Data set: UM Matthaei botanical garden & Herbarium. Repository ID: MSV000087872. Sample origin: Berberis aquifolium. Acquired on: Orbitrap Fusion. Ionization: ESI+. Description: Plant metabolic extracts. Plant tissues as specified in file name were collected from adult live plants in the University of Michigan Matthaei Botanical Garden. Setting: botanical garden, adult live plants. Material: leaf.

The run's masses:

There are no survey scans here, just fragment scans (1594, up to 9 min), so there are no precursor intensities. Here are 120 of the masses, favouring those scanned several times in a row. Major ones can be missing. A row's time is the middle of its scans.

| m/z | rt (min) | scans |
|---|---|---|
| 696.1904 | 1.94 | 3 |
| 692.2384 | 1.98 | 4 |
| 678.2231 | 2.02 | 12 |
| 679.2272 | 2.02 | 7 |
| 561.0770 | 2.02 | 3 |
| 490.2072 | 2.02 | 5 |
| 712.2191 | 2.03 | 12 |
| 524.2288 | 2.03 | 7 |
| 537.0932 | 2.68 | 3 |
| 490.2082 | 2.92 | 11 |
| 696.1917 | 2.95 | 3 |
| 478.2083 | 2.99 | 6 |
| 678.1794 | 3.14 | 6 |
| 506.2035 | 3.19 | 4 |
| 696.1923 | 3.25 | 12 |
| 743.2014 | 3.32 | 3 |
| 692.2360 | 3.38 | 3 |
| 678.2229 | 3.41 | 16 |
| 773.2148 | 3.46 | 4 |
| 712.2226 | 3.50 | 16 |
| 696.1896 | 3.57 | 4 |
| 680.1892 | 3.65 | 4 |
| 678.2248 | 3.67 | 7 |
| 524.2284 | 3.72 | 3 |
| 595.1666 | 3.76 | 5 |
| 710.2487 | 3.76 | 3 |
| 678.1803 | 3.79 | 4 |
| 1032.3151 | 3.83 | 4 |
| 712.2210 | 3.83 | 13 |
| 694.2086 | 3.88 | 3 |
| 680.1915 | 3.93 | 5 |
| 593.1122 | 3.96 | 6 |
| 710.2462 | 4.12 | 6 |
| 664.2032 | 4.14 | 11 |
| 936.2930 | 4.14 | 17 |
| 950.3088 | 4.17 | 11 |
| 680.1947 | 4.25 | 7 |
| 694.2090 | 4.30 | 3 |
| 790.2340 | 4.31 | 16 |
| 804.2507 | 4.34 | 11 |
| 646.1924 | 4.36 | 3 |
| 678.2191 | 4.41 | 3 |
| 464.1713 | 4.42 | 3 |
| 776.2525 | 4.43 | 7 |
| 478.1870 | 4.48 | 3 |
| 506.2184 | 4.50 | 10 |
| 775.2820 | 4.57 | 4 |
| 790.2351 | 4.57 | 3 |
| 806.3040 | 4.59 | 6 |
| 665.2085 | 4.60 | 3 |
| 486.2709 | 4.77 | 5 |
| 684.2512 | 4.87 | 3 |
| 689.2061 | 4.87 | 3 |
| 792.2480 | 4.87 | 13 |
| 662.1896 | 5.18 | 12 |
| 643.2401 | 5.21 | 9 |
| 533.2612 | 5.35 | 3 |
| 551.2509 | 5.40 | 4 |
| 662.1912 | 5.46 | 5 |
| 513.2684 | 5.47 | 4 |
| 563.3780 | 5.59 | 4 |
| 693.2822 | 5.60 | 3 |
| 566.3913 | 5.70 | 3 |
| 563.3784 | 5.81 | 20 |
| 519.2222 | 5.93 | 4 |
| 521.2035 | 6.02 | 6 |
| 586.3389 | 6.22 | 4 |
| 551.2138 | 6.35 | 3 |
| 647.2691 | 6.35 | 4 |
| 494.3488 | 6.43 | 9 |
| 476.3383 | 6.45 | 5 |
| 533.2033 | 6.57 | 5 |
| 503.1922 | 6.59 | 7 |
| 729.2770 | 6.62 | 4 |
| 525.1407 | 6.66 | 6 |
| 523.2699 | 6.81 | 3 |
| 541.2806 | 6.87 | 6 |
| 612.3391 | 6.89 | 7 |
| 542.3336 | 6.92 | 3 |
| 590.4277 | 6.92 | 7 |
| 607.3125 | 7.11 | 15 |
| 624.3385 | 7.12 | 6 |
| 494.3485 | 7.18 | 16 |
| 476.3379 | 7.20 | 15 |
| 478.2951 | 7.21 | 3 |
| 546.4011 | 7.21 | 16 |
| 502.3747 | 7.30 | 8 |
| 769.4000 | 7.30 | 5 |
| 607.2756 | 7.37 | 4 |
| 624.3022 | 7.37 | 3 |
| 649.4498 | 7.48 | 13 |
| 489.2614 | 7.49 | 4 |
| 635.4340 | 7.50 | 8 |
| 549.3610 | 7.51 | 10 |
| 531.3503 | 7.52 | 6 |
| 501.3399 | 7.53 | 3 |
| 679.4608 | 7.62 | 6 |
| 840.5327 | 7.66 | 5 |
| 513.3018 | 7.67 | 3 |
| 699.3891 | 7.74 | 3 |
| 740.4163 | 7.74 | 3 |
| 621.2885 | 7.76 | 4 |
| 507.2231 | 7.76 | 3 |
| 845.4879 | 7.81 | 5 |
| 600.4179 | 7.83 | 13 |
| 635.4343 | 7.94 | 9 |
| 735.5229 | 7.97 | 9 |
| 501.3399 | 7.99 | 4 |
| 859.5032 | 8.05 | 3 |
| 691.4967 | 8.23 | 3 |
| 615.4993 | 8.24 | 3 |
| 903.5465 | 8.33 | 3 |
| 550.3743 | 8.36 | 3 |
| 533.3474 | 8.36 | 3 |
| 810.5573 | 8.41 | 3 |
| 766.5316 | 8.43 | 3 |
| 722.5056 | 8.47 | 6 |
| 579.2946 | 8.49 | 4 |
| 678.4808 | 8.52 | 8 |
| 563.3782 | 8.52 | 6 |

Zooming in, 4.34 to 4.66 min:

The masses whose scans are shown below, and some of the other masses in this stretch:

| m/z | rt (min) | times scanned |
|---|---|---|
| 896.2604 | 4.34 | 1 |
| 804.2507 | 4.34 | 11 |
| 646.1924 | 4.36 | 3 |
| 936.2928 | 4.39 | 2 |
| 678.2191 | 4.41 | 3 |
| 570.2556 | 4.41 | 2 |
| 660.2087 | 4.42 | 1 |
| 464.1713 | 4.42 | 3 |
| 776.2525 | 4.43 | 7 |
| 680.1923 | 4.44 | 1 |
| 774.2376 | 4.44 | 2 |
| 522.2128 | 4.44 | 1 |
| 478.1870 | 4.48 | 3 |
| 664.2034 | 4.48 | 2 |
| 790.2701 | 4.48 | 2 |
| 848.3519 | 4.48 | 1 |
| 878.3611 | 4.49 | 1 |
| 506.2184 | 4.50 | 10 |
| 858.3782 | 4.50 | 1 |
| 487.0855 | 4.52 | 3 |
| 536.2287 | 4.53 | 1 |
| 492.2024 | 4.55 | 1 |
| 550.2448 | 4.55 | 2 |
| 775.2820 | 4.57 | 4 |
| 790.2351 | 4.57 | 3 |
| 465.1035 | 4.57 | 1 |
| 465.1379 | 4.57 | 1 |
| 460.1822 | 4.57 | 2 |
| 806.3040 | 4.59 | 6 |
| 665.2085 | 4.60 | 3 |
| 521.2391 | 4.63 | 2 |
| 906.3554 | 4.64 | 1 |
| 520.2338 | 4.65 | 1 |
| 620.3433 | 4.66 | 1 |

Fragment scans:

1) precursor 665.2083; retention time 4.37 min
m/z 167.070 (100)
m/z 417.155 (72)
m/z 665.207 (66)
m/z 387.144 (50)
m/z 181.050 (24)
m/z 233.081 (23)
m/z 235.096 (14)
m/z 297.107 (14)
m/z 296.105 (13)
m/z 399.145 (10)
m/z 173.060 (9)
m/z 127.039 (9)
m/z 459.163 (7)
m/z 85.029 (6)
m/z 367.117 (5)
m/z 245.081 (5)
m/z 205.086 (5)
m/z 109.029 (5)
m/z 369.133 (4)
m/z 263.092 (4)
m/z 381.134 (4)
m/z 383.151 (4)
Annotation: Ion formula C31H37O16+; adduct and structure open. (p = 0.95).
Peaks: 85.029 = C4H5O2+ | 109.029 = C6H5O2+ | 127.039 = C6H7O3+ | 167.070 = C9H11O3+ | 173.060 = C11H9O2+ | 181.050 = C9H9O4+ | 205.086 = C12H13O3+ | 233.081 = C13H13O4+ | 235.096 = C13H15O4+ | 245.081 = C14H13O4+ | 296.105 = C18H16O4+• | 367.117 = C21H19O6+ | 369.133 = C21H21O6+ | 387.144 = C21H23O7+ | 399.145 = C22H23O7+ | 417.155 = C22H25O8+ | 665.207 = precursor

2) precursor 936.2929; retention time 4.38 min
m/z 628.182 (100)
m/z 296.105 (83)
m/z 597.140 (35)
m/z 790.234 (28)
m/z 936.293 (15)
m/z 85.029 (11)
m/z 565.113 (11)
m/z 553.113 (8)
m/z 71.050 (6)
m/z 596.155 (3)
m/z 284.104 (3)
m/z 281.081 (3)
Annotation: Mass differences fit C6H10O4 to 790.234. By mass alone: 85.029 C4H5O2+, 71.050 C4H7O+. Formula: undetermined. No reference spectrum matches.

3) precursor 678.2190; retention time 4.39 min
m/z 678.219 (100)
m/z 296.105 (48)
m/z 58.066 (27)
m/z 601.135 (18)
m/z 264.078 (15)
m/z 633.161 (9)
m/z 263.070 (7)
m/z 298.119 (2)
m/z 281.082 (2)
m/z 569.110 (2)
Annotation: Mass differences fit C2H7N to 633.161. By mass alone: 58.066 C3H8N+. Candidate ion formulas, none certain: C35H36NO13+ 0.40. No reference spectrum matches.

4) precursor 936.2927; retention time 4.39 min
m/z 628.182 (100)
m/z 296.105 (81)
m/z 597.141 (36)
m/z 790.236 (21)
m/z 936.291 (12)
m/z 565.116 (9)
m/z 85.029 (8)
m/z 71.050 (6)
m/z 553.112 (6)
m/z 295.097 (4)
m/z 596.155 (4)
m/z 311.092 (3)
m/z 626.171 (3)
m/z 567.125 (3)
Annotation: Mass differences fit C6H10O4 to 790.236. By mass alone: 85.029 C4H5O2+, 71.050 C4H7O+. Formula: undetermined. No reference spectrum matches.

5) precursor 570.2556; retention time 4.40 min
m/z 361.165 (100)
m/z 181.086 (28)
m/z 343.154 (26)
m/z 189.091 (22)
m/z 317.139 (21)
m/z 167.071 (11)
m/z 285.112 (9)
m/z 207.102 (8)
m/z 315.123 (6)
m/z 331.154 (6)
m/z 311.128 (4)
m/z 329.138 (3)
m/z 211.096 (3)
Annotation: Tentatively COc1cc(C2Oc3c(OC)cc(CCCO)cc3C2COC2OC(CO)C(O)C(O)C2O)cc(OC)c1O or a related isomer (C27H36O12, [M+NH4]+). (p = 0.52). Likely class: 2-arylbenzofuran flavonoids.
Peaks: 167.071 = C9H11O3+ | 181.086 = C10H13O3+ | 189.091 = C12H13O2+ | 207.102 = C12H15O3+ | 285.112 = C17H17O4+ | 311.128 = C19H19O4+ | 315.123 = C18H19O5+ | 317.139 = C18H21O5+ | 331.154 = C19H23O5+ | 343.154 = C20H23O5+ | 361.165 = C20H25O6+

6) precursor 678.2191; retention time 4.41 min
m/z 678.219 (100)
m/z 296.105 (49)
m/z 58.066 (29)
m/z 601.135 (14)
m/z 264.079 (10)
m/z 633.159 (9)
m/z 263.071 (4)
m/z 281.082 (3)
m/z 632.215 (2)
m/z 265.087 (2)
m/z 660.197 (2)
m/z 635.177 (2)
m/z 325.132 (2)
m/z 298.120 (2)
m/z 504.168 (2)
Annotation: Candidate ion formulas, none certain: C35H36NO13+ 0.67. If right, neutral C35H35NO13, [M+H]+. Under C35H36NO13+: assigned ions: 633.159 C33H29O13+, 632.215 C34H34NO11+, 601.135 C32H25O12+, 281.082 C17H13O4+, 265.087 C17H13O3+, 263.071 C17H11O3+, 58.066 C3H8N+. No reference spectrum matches.

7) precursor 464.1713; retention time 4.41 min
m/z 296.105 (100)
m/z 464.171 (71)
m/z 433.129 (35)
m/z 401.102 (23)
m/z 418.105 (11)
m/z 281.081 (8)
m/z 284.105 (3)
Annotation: Mass differences fit CH5N to 433.129. Candidate ion formulas, none certain: C26H26NO7+ 0.77; C21H31NNaO7S+ 0.08. If right, neutral C26H25NO7, [M+H]+. Under C26H26NO7+: assigned ions: 433.129 C25H21O7+, 401.102 C24H17O6+, 281.081 C17H13O4+. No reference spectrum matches.

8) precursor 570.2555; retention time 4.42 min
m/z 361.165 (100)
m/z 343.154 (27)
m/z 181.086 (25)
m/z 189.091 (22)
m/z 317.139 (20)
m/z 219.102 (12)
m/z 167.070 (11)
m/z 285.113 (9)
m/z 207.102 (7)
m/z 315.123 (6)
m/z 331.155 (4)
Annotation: Tentatively COc1cc(C2Oc3c(OC)cc(CCCO)cc3C2COC2OC(CO)C(O)C(O)C2O)cc(OC)c1O or a related isomer (C27H36O12, [M+NH4]+). (p = 0.52).
Peaks: 167.070 = C9H11O3+ | 181.086 = C10H13O3+ | 189.091 = C12H13O2+ | 207.102 = C12H15O3+ | 219.102 = C13H15O3+ | 285.113 = C17H17O4+ | 315.123 = C18H19O5+ | 317.139 = C18H21O5+ | 331.155 = C19H23O5+ | 343.154 = C20H23O5+ | 361.165 = C20H25O6+

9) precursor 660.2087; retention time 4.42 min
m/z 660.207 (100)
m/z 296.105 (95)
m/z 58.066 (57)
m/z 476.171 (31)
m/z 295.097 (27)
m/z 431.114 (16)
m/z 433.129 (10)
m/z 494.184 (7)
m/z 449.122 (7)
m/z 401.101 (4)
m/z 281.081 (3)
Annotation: By mass alone: 58.066 C3H8N+. Candidate ion formulas, none certain: C35H34NO12+ 0.39. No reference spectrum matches.

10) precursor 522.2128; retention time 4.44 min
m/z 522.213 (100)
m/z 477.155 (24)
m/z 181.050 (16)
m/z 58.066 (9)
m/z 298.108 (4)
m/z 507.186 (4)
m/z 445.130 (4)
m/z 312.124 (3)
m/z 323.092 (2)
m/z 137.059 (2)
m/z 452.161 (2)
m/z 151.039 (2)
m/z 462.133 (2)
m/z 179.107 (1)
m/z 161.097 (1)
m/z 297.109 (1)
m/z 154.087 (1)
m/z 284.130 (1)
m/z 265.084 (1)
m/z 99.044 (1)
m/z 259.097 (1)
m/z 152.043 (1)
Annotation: Mass differences fit C2H7N to 477.155. Candidate ion formulas, none certain: C29H32NO8+ 0.76. If right, neutral C29H31NO8, [M+H]+. Under C29H32NO8+: fragments: 477.155 C27H25O8+, 445.130 C26H21O7+, 323.092 C19H15O5+, 312.124 C18H18NO4+, 298.108 C17H16NO4+, 284.130 C17H18NO3+, 181.050 C9H9O4+, 179.107 C11H15O2+, 161.097 C11H13O+, 154.087 C8H12NO2+, 151.039 C8H7O3+, 137.059 C8H9O2+, 58.066 C3H8N+. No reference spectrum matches.

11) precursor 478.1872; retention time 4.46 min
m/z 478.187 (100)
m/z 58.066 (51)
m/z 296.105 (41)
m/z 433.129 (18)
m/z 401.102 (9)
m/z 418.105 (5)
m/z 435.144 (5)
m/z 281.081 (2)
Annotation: Mass differences fit C2H7N to 433.129. Candidate ion formulas, none certain: C27H28NO7+ 0.59. If right, neutral C27H27NO7, [M+H]+. Under C27H28NO7+: fragments: 435.144 C25H23O7+, 433.129 C25H21O7+, 401.102 C24H17O6+, 281.081 C17H13O4+, 58.066 C3H8N+. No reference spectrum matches.

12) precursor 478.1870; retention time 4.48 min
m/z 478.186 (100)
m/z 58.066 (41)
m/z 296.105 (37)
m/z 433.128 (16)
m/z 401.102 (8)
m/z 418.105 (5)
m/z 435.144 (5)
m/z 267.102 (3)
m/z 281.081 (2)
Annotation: Mass differences fit C2H7N to 433.128. Candidate ion formulas, none certain: C27H28NO7+ 0.78. If right, neutral C27H27NO7, [M+H]+. Under C27H28NO7+: peaks explained: 435.144 C25H23O7+, 433.128 C25H21O7+, 401.102 C24H17O6+, 281.081 C17H13O4+, 267.102 C17H15O3+, 58.066 C3H8N+. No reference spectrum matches.

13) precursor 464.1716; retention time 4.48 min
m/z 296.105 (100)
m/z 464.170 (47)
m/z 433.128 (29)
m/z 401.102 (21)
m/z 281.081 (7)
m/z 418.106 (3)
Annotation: Candidate ion formulas, none certain: C26H26NO7+ 0.50. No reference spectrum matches.

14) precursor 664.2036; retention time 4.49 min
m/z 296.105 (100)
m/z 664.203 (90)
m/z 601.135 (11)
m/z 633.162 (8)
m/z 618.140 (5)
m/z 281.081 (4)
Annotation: Candidate ion formulas, none certain: C34H34NO13+ 0.37. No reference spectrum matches.

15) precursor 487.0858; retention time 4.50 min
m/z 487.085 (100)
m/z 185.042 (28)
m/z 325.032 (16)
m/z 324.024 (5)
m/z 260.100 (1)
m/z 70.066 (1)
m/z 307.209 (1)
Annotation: Tentatively Hyperoside, O=c1c(OC2OC(CO)C(O)C(O)C2O)c(-c2ccc(O)c(O)c2)oc2cc(O)cc(O)c12 or a related isomer (C21H20O12, [M+Na]+). (p = 0.65). Likely class: Flavonoids.
Peaks: 185.042 = C6H10NaO5+ | 324.024 = C15H9NaO7+• | 325.032 = C15H10NaO7+ | 487.085 = precursor

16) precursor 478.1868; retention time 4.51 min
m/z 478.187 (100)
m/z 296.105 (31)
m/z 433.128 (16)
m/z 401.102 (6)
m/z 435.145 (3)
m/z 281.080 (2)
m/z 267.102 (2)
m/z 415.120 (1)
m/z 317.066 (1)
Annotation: Mass differences fit C2H7N to 433.128. Candidate ion formulas, none certain: C27H28NO7+ 0.80. If right, neutral C27H27NO7, [M+H]+. Under C27H28NO7+: peaks explained: 435.145 C25H23O7+, 433.128 C25H21O7+, 401.102 C24H17O6+, 281.080 C17H13O4+, 267.102 C17H15O3+. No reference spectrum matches.

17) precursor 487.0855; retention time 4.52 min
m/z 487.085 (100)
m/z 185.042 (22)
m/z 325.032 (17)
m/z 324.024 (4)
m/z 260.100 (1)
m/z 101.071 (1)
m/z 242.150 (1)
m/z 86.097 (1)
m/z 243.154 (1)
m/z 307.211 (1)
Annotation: Tentatively Hyperoside, O=c1c(OC2OC(CO)C(O)C(O)C2O)c(-c2ccc(O)c(O)c2)oc2cc(O)cc(O)c12 or a related isomer (C21H20O12, [M+Na]+). (p = 0.65). Likely class: Flavonoids.
Peaks: 185.042 = C6H10NaO5+ | 324.024 = C15H9NaO7+• | 325.032 = C15H10NaO7+ | 487.085 = precursor

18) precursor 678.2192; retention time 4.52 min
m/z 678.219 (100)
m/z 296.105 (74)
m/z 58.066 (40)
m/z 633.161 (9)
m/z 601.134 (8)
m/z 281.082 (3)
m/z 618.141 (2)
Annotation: Mass differences fit C2H7N to 633.161. By mass alone: 58.066 C3H8N+. Candidate ion formulas, none certain: C35H36NO13+ 0.42. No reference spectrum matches.

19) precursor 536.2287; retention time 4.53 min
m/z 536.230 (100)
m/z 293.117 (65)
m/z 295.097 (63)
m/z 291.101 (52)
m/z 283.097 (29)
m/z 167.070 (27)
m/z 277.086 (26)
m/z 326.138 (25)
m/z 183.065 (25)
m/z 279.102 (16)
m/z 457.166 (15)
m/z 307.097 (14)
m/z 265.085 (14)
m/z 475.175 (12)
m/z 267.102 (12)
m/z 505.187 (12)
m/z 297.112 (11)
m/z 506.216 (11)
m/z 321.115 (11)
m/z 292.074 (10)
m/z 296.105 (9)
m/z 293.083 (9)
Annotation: Tentative composition C30H34NO8+. (p = 0.59).
Peaks: 167.070 = C9H11O3+ | 183.065 = C9H11O4+ | 265.085 = C17H13O3+ | 267.102 = C17H15O3+ | 277.086 = C18H13O3+ | 279.102 = C18H15O3+ | 283.097 = C17H15O4+ | 291.101 = C19H15O3+ | 292.074 = C18H12O4+• | 293.083 = C18H13O4+ | 293.117 = C19H17O3+ | 295.097 = C18H15O4+ | 296.105 = C18H16O4+• | 297.112 = C18H17O4+ | 307.097 = C19H15O4+ | 326.138 = C19H20NO4+ | 457.166 = C28H25O6+ | 475.175 = C28H27O7+ (C2H7NO lost) | 505.187 = C29H29O8+ (CH5N lost) | 506.216 = C29H32NO7+ (CH2O lost) | 536.230 = precursor

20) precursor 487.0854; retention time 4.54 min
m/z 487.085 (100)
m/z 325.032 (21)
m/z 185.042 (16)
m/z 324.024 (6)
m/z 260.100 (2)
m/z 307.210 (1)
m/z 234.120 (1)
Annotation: Tentatively Hyperoside, O=c1c(OC2OC(CO)C(O)C(O)C2O)c(-c2ccc(O)c(O)c2)oc2cc(O)cc(O)c12 or a related isomer (C21H20O12, [M+Na]+). (p = 0.64). Likely class: Flavonoids.
Peaks: 185.042 = C6H10NaO5+ | 324.024 = C15H9NaO7+• | 325.032 = C15H10NaO7+ | 487.085 = precursor

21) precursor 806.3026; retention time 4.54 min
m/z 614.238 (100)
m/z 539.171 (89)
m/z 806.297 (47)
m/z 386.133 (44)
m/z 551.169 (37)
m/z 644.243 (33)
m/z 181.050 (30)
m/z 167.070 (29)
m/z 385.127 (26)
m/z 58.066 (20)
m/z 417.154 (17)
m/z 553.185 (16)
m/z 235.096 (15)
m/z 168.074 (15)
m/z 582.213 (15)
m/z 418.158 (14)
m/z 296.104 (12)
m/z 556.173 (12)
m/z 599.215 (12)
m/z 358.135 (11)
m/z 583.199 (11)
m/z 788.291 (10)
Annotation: Mass differences fit H2O to 788.291. By mass alone: 58.066 C3H8N+. Formula: undetermined. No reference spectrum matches.

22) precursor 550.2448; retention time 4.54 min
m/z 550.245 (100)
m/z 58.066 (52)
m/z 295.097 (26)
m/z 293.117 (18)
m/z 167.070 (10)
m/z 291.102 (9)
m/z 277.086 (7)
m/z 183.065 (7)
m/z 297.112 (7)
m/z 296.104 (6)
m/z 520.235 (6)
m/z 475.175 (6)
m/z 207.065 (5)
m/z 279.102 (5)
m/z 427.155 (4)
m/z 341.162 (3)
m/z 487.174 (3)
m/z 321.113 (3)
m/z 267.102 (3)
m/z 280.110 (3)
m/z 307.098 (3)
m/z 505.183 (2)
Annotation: Ion formula C31H36NO8+; adduct and structure open. (p = 0.97). Likely class: Isoflavonoids.
Peaks: 58.066 = C3H8N+ | 167.070 = C9H11O3+ | 183.065 = C9H11O4+ | 207.065 = C11H11O4+ | 267.102 = C17H15O3+ | 277.086 = C18H13O3+ | 279.102 = C18H15O3+ | 291.102 = C19H15O3+ | 293.117 = C19H17O3+ | 295.097 = C18H15O4+ | 296.104 = C18H16O4+• | 297.112 = C18H17O4+ | 307.098 = C19H15O4+ | 321.113 = C20H17O4+ | 475.175 = C28H27O7+ (C3H9NO lost) | 487.174 = C29H27O7+ | 520.235 = C30H34NO7+ (CH2O lost) | 550.245 = precursor

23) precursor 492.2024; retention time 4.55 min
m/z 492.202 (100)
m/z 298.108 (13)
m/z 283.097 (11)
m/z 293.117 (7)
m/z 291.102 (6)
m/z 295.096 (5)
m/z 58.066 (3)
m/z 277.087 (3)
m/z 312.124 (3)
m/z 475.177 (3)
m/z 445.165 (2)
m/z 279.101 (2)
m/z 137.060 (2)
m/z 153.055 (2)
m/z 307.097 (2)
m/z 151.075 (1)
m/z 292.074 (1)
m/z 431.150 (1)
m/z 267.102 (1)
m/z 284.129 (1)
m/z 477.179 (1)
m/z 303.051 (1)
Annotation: Tentative composition C28H30NO7+. (p = 0.82).
Structure candidates for C28H29NO7 [M+H]+, most likely first: COc1cc2c(c(OC)c1OC)-c1ccc(OC)c(=O)cc1C(NC(=O)COc1ccccc1)CC2, p=0.10 | something else, p=0.90
Peaks: 58.066 = C3H8N+ | 137.060 = C8H9O2+ | 151.075 = C9H11O2+ | 153.055 = C8H9O3+ | 267.102 = C17H15O3+ | 277.087 = C18H13O3+ | 279.101 = C18H15O3+ | 283.097 = C17H15O4+ | 284.129 = C17H18NO3+ | 291.102 = C19H15O3+ | 292.074 = C18H12O4+• | 293.117 = C19H17O3+ | 295.096 = C18H15O4+ | 298.108 = C17H16NO4+ | 303.051 = C15H11O7+ | 307.097 = C19H15O4+ | 312.124 = C18H18NO4+ | 431.150 = C26H23O6+ (C2H7NO lost) | 445.165 = C27H25O6+ (CH5NO lost) | 475.177 = C28H27O7+ (NH3 lost) | 492.202 = precursor

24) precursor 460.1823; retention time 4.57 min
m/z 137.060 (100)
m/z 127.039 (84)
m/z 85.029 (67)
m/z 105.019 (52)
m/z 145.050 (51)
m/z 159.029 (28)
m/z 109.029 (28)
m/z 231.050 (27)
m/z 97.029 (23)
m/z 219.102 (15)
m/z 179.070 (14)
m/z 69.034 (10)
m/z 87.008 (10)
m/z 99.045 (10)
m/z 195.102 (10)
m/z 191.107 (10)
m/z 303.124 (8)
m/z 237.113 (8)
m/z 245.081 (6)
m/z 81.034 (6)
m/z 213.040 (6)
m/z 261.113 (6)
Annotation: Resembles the [M+NH4]+ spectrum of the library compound (Cc1cc(OC2OC(COC(=O)CC(=O)O)C(O)C(O)C2O)c(C(C)C)cc1O, m/z 432.1864); the precursor differs by +CO. That gives C20H26O11 ([M+NH4]+). The scaffold is a hypothesis.
Peaks: 69.034 = C4H5O+ | 81.034 = C5H5O+ | 85.029 = C4H5O2+ | 87.008 = C3H3O3+ | 97.029 = C5H5O2+ | 99.045 = C5H7O2+ | 105.019 = C3H5O4+ | 109.029 = C6H5O2+ | 127.039 = C6H7O3+ | 145.050 = C6H9O4+ | 159.029 = C6H7O5+ | 191.107 = C12H15O2+ | 213.040 = C9H9O6+ | 219.102 = C13H15O3+ | 231.050 = C9H11O7+

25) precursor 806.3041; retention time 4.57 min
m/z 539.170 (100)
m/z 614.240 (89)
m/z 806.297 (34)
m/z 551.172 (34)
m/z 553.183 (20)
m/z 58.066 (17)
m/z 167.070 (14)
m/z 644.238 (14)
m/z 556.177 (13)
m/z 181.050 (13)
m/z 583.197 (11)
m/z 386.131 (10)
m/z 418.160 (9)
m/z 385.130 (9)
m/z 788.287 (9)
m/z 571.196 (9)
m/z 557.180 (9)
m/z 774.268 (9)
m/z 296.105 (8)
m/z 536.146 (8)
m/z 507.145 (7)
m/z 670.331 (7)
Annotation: Tentative composition C33H53NNaO20+. Another ion of the same compound would help confirm this. (p = 0.61).
Peaks: 58.066 = C3H8N+ | 167.070 = C9H11O3+ | 181.050 = C9H9O4+ | 385.130 = C21H21O7+ | 386.131 = C13H24NO12+ | 418.160 = C32H20N+ | 551.172 = C24H32NaO13+ | 556.177 = C23H33NaO14+• | 670.331 = C29H52NO16+ | 806.297 = precursor

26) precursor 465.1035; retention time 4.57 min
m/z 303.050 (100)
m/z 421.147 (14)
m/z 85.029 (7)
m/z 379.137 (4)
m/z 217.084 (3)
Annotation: Elutes with scan 15, and together they fit one molecule, C21H20O12, as [M+Na]+ there and [M+H]+ here. Level 2: Hyperoside | C21H20O12 | [M+H]+ | O=c1c(OC2OC(CO)C(O)C(O)C2O)c(-c2ccc(O)c(O)c2)oc2cc(O)cc(O)c12 Ambiguous: Isoquercitroside (O=c1c(OC2OC(C(O)CO)C(O)C2O)c(-c2ccc(O)c(O)c2)oc2cc(O)cc(O)c12) fits too.
Peaks: 85.029 = C4H5O2+ | 303.050 = C15H11O7+

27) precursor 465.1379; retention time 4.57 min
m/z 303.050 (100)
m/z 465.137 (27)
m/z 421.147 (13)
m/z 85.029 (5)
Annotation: Appears at about the same time as scan 24, and together they fit one molecule, C20H26O11, as [M+NH4]+ there and [M+Na]+ here. That would make the ion C20H26NaO11+.

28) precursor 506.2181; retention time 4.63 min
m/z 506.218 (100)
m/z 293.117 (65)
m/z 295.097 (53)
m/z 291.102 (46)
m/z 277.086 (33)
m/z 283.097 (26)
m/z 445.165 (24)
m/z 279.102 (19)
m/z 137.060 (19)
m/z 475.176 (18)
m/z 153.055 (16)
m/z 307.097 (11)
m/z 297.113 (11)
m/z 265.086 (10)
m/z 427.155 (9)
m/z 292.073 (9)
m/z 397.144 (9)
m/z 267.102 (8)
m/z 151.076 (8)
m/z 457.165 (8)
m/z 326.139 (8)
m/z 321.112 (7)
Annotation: C29H32NO7+; most likely C29H31NO7 as [M+H]+. No structure assigned. (p = 0.93).
Peaks: 137.060 = C8H9O2+ | 151.076 = C9H11O2+ | 153.055 = C8H9O3+ | 265.086 = C17H13O3+ | 267.102 = C17H15O3+ | 277.086 = C18H13O3+ | 279.102 = C18H15O3+ | 283.097 = C17H15O4+ | 291.102 = C19H15O3+ | 292.073 = C18H12O4+• | 293.117 = C19H17O3+ | 295.097 = C18H15O4+ | 297.113 = C18H17O4+ | 307.097 = C19H15O4+ | 321.112 = C20H17O4+ | 326.139 = C19H20NO4+ | 397.144 = C26H21O4+ | 427.155 = C27H23O5+ | 445.165 = C27H25O6+ (C2H7NO lost) | 457.165 = C28H25O6+ | 475.176 = C28H27O7+ (CH5N lost) | 506.218 = precursor

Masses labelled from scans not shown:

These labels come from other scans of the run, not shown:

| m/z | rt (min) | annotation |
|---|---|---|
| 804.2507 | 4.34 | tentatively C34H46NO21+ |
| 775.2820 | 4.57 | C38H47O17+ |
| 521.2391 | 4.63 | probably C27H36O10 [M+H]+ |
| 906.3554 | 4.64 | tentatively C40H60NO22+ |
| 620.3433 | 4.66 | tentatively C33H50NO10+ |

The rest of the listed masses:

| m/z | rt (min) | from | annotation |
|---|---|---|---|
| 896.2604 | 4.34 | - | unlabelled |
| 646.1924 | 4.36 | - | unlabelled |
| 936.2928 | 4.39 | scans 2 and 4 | unlabelled |
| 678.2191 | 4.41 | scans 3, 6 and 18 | unlabelled |
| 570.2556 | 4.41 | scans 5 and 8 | tentatively COc1cc(C2Oc3c(OC)cc(CCCO)cc3C2COC2OC(CO)C(O)C(O)C2O)cc(OC)c1O or an isomer, C27H36O12 [M+NH4]+ |
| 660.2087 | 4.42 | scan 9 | unlabelled |
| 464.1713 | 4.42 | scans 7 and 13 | unlabelled |
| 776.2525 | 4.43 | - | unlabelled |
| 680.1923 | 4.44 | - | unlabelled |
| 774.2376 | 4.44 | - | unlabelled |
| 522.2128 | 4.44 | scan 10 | unlabelled |
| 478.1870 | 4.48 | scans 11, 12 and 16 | unlabelled |
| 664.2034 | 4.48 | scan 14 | unlabelled |
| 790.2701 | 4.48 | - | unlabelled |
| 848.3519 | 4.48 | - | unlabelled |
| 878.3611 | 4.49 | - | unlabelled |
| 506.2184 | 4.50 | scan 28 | probably C29H31NO7 [M+H]+ |
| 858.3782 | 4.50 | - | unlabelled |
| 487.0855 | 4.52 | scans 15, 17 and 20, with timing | probably [M+Na]+ of the molecule that gives 465.1035 (putatively Hyperoside or an isomer) |
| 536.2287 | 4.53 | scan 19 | tentatively C30H34NO8+ |
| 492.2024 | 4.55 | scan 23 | tentatively C28H30NO7+ |
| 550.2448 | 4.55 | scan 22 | C31H36NO8+ |
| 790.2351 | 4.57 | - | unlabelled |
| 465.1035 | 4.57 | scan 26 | putatively Hyperoside or an isomer, C21H20O12 [M+H]+ |
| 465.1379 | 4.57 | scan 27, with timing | probably [M+Na]+ of the molecule that gives 460.1822 (C20H26O11) |
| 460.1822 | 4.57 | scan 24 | probably C20H26O11 [M+NH4]+ |
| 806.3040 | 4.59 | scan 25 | tentatively C33H53NNaO20+ |
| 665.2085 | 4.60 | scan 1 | C31H37O16+ |
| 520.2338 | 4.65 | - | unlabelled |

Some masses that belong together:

- At 4.57 min, 2 masses probably come from one molecule, putatively Hyperoside or an isomer (C21H20O12): 465.1035 [M+H]+ and 487.0855 [M+Na]+.
- At 4.57 min, 2 masses probably come from one molecule, C20H26O11: 460.1822 [M+NH4]+ and 465.1379 [M+Na]+.